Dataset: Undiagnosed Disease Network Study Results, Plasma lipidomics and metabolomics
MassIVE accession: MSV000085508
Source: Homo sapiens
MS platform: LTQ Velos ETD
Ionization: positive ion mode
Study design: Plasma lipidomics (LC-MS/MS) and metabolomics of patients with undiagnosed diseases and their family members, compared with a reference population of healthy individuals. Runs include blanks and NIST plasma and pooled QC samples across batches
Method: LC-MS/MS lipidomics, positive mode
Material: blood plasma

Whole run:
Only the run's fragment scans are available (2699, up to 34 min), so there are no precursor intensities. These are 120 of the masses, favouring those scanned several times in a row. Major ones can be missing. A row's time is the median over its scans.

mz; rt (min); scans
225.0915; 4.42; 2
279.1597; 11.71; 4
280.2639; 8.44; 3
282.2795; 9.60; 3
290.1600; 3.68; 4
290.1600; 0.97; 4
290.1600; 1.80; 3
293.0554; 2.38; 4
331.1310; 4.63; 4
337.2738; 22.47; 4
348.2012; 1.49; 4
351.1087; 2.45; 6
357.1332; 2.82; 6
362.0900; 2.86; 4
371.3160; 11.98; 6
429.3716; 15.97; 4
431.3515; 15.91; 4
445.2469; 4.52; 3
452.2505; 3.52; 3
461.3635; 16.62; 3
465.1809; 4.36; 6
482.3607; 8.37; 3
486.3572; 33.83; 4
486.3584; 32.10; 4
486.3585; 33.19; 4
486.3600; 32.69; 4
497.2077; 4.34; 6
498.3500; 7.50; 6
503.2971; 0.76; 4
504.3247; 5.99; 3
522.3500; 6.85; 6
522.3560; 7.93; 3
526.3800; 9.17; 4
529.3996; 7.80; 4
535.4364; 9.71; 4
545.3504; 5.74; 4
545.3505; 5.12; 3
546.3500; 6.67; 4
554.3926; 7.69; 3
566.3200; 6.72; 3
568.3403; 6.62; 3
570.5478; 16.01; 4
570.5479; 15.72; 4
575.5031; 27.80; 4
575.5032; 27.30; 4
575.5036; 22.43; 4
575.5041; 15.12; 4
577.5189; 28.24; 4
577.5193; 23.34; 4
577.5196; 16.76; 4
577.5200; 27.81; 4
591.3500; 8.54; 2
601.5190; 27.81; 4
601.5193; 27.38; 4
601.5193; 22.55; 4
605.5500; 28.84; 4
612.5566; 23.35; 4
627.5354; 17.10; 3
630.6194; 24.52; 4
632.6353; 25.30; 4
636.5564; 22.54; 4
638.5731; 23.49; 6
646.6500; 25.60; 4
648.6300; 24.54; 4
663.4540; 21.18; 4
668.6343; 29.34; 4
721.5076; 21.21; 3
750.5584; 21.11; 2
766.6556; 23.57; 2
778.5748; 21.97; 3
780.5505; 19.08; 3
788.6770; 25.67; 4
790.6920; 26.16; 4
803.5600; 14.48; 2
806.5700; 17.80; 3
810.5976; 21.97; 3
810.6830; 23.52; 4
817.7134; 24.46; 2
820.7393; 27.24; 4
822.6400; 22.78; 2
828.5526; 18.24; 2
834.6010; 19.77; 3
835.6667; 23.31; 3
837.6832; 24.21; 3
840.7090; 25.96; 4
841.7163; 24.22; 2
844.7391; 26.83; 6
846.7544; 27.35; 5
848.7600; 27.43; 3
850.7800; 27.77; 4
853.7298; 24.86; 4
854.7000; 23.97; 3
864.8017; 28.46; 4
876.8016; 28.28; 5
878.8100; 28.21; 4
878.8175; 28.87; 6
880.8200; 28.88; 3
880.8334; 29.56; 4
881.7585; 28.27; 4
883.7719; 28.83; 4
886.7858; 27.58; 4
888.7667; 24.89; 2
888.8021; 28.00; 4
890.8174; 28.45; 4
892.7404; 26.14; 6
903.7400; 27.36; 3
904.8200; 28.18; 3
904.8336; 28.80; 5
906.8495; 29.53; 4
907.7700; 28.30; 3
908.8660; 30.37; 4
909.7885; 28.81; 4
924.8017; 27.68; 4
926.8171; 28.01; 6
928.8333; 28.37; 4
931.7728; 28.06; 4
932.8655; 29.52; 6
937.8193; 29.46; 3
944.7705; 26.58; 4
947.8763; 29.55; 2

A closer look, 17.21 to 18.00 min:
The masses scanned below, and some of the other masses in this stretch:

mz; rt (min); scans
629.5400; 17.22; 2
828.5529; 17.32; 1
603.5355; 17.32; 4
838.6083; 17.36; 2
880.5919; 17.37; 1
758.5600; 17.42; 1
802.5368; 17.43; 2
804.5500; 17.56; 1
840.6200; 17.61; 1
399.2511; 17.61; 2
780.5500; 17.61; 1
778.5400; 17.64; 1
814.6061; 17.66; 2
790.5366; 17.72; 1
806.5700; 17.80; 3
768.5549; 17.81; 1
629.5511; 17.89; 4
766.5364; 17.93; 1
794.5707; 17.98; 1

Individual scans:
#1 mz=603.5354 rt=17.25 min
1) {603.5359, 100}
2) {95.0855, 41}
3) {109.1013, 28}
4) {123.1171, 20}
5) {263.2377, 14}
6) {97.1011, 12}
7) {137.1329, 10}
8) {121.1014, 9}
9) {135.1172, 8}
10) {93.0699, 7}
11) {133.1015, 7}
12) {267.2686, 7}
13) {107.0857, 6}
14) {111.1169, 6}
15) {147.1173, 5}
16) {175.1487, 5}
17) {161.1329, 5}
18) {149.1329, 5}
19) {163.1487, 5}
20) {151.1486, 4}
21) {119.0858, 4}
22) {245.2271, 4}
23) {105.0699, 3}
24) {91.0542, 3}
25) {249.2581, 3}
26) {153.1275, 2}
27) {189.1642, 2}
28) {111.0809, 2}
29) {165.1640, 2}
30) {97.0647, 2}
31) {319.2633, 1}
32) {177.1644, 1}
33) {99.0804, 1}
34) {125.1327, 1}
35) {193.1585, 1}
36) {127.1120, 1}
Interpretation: Ion C39H71O4+, likely [M+H-H2O]+ of C39H72O5; structure open. Estimated probability 0.92. Class: Glycerolipids.
Peak formulas, by exact mass: 91.0542 C7H7+; 93.0699 C7H9+; 95.0855 C7H11+; 97.1011 C7H13+; 105.0699 C8H9+; 107.0857 C8H11+; 109.1013 C8H13+; 111.1169 C8H15+; 119.0858 C9H11+; 121.1014 C9H13+; 123.1171 C9H15+; 133.1015 C10H13+; 135.1172 C10H15+; 137.1329 C10H17+; 147.1173 C11H15+; 149.1329 C11H17+; 151.1486 C11H19+; 153.1275 C10H17O+; 161.1329 C12H17+; 163.1487 C12H19+; 175.1487 C13H19+; 189.1642 C14H21+; 245.2271 C18H29+; 249.2581 C18H33+; 263.2377 C18H31O+; 267.2686 C18H35O+; 603.5359 C39H71O4+ precursor

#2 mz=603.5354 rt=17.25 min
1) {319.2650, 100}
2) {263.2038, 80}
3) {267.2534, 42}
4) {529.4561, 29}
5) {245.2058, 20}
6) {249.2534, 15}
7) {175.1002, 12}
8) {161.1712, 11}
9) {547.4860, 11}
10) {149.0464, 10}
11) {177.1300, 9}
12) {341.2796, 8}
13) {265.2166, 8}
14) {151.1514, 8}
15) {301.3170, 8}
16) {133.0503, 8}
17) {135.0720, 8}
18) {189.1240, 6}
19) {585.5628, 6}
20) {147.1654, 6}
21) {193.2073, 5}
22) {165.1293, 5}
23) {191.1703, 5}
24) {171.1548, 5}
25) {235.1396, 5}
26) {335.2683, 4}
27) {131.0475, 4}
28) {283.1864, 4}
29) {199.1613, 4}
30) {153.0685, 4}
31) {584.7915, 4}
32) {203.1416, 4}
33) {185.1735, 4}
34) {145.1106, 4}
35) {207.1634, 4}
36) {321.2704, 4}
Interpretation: Best ion formula, uncertain: C39H71O4+.

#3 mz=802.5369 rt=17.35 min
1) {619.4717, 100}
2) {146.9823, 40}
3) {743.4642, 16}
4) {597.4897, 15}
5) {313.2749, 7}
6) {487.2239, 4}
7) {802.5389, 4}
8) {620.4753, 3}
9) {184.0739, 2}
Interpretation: Ion C44H78NNaO8P+, likely [M+Na]+ of C44H78NO8P; structure open. Estimated probability 0.99. Class: Glycerophospholipids.
Peak formulas, by exact mass: 146.9823 C2H5NaO4P+; 313.2749 C19H37O3+; 487.2239 C25H37NaO6P+; 597.4897 C39H65O4+; 743.4642 C41H69NaO8P+ loss of C3H9N; 802.5389 C44H78NNaO8P+ precursor

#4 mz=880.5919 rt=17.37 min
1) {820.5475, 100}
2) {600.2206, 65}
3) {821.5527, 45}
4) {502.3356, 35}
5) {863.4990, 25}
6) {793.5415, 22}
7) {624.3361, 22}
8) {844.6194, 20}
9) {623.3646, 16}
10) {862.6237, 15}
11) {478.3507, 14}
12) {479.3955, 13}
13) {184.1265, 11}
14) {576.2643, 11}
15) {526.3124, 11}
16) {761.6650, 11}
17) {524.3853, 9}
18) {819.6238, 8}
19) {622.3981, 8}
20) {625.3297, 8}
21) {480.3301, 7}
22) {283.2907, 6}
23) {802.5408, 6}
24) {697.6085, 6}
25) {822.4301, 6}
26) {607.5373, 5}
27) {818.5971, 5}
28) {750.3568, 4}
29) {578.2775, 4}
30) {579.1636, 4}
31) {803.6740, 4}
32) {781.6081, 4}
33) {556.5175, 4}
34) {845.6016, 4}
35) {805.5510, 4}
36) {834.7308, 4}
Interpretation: Best ion formula, uncertain: C45H87NO13P+.

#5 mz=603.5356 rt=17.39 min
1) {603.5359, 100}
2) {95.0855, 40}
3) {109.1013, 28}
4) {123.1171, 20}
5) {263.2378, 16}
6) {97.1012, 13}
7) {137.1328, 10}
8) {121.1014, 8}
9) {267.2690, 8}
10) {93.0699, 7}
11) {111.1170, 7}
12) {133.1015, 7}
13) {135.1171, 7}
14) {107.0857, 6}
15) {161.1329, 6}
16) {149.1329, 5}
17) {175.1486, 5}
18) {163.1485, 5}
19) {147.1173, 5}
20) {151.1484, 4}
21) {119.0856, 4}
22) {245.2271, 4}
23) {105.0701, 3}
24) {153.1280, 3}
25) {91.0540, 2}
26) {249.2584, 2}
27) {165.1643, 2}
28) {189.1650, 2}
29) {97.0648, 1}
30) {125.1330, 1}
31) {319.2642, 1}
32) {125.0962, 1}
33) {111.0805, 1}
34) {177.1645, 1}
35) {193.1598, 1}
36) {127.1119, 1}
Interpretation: Ion C39H71O4+, likely [M+H-H2O]+ of C39H72O5; structure open. Estimated probability 0.92. Class: Glycerolipids.
Peak formulas, by exact mass: 91.0540 C7H7+; 93.0699 C7H9+; 95.0855 C7H11+; 97.1012 C7H13+; 105.0701 C8H9+; 107.0857 C8H11+; 109.1013 C8H13+; 111.1170 C8H15+; 119.0856 C9H11+; 121.1014 C9H13+; 123.1171 C9H15+; 133.1015 C10H13+; 135.1171 C10H15+; 137.1328 C10H17+; 147.1173 C11H15+; 149.1329 C11H17+; 151.1484 C11H19+; 153.1280 C10H17O+; 161.1329 C12H17+; 163.1485 C12H19+; 165.1643 C12H21+; 175.1486 C13H19+; 189.1650 C14H21+; 245.2271 C18H29+; 249.2584 C18H33+; 263.2378 C18H31O+; 267.2690 C18H35O+; 603.5359 C39H71O4+ precursor

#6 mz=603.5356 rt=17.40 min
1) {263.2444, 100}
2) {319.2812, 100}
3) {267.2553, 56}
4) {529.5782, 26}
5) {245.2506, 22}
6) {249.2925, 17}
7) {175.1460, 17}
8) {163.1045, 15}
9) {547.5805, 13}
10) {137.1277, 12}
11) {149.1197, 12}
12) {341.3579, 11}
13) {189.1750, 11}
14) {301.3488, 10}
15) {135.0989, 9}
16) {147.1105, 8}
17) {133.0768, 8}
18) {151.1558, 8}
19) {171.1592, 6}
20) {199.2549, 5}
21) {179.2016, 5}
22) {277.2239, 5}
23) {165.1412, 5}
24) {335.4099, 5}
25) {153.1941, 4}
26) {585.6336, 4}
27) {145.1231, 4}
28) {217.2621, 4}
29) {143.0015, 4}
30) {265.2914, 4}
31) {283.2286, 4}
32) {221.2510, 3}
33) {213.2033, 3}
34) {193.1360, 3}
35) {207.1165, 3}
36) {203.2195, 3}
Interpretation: Best ion formula, uncertain: C39H71O4+. A better scan would help confirm this.

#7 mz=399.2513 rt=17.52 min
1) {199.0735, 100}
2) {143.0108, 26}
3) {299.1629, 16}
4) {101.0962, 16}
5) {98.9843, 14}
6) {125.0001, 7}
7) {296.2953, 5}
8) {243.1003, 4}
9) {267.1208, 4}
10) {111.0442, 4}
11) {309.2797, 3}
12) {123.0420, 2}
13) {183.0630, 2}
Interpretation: Tentative: Tri(butoxyethyl)phosphate (C18H39O7P, [M+H]+), CCCCOCCOP(=O)(OCCOCCCC)OCCOCCCC, or a close isomer.
Peak formulas, by exact mass: 125.0001 C2H6O4P+; 143.0108 C2H8O5P+; 199.0735 C6H16O5P+; 243.1003 C8H20O6P+; 299.1629 C12H28O6P+

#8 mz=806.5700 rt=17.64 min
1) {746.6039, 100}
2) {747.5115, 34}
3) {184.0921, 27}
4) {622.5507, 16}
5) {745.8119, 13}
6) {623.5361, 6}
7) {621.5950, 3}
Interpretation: Best ion formula, uncertain: C46H81NO8P+. A better scan would help confirm this. Some main peaks are unassigned, so the spectrum may be mixed.

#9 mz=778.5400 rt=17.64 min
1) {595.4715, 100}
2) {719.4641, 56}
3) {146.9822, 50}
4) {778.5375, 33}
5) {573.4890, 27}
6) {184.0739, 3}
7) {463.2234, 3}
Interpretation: Best ion formula, uncertain: C42H78NNaO8P+. Estimated probability 0.51. Class: Glycerophospholipids.
Peak formulas, by exact mass: 146.9822 C2H5NaO4P+; 719.4641 C39H69NaO8P+ loss of C3H9N; 778.5375 C42H78NNaO8P+ precursor

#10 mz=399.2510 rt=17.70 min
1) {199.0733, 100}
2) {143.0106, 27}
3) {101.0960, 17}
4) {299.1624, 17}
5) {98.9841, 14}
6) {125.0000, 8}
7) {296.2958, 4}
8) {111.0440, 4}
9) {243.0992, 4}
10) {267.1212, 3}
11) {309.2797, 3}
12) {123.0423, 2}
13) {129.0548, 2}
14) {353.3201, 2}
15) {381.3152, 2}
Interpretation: C18H39O7P, [M+H]+: Tri(butoxyethyl)phosphate or an isomer (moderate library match). C(CCC)OCCOP(=O)(OCCOCCCC)OCCOCCCC.
Peak formulas, by exact mass: 125.0000 C2H6O4P+; 143.0106 C2H8O5P+; 199.0733 C6H16O5P+; 243.0992 C8H20O6P+; 299.1624 C12H28O6P+

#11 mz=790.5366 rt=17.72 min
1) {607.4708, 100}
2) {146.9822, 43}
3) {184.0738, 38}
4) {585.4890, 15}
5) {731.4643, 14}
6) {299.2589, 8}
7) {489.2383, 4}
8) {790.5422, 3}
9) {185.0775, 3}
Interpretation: Ion C43H78NNaO8P+, likely [M+Na]+ of C43H78NO8P; structure open. Estimated probability 0.85. Class: Glycerophospholipids.
Peak formulas, by exact mass: 146.9822 C2H5NaO4P+; 299.2589 C18H35O3+; 489.2383 C25H39NaO6P+; 731.4643 C40H69NaO8P+ loss of C3H9N; 790.5422 C43H78NNaO8P+ precursor

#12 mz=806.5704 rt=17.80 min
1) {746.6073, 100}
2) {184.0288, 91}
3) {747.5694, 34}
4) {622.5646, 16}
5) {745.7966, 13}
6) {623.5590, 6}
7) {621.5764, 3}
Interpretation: Best ion formula, uncertain: C46H81NO8P+. A better scan would help confirm this.

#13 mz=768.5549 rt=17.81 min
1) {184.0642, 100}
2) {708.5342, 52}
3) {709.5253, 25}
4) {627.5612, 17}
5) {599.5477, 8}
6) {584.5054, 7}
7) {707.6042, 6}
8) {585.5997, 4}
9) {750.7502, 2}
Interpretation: Best ion formula, uncertain: C43H79NO8P+.
Peak formulas, by exact mass: 584.5054 C38H66NO3+; 708.5342 C41H75NO6P+ loss of C2H4O2

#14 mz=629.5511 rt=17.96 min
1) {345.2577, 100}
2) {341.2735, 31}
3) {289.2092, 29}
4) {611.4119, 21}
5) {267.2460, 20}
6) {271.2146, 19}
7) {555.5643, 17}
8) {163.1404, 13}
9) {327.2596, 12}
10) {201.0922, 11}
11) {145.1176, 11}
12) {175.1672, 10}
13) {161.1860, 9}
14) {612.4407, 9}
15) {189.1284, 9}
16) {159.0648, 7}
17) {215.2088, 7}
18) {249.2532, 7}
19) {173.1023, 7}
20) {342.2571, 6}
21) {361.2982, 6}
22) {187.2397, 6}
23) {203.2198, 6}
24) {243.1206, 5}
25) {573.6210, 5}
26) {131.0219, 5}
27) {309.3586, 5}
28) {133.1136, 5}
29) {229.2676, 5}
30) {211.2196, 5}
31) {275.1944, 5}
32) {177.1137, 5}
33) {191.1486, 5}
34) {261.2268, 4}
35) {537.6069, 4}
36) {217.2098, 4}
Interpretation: Best ion formula, uncertain: C41H73O4+.

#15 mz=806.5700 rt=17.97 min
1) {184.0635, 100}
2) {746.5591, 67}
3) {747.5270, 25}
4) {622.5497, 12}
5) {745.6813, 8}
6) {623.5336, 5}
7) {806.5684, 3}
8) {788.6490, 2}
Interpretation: Best ion formula, uncertain: C46H81NO8P+.

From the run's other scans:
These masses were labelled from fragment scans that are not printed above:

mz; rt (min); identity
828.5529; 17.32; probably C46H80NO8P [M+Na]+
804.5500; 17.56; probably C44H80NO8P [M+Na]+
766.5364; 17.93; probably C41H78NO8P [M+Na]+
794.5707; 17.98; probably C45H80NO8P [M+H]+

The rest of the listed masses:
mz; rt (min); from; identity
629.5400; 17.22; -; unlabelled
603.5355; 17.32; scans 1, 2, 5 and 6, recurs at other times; probably C39H72O5 [M+H-H2O]+ (perhaps background, or a peak's tail)
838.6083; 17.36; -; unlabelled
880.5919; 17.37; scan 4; tentatively C45H87NO13P+
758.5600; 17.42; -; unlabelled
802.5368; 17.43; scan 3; probably C44H78NO8P [M+Na]+
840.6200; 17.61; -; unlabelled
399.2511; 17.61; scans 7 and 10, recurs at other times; tentatively Tri(butoxyethyl)phosphate or an isomer, C18H39O7P [M+H]+, usually a lab contaminant (perhaps background, or a peak's tail)
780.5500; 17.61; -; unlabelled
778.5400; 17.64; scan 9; tentatively C42H78NNaO8P+
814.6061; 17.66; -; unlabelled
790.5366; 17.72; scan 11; probably C43H78NO8P [M+Na]+
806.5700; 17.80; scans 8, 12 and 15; tentatively C46H81NO8P+ (the spectrum may be mixed)
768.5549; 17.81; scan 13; tentatively C43H79NO8P+
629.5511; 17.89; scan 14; tentatively C41H73O4+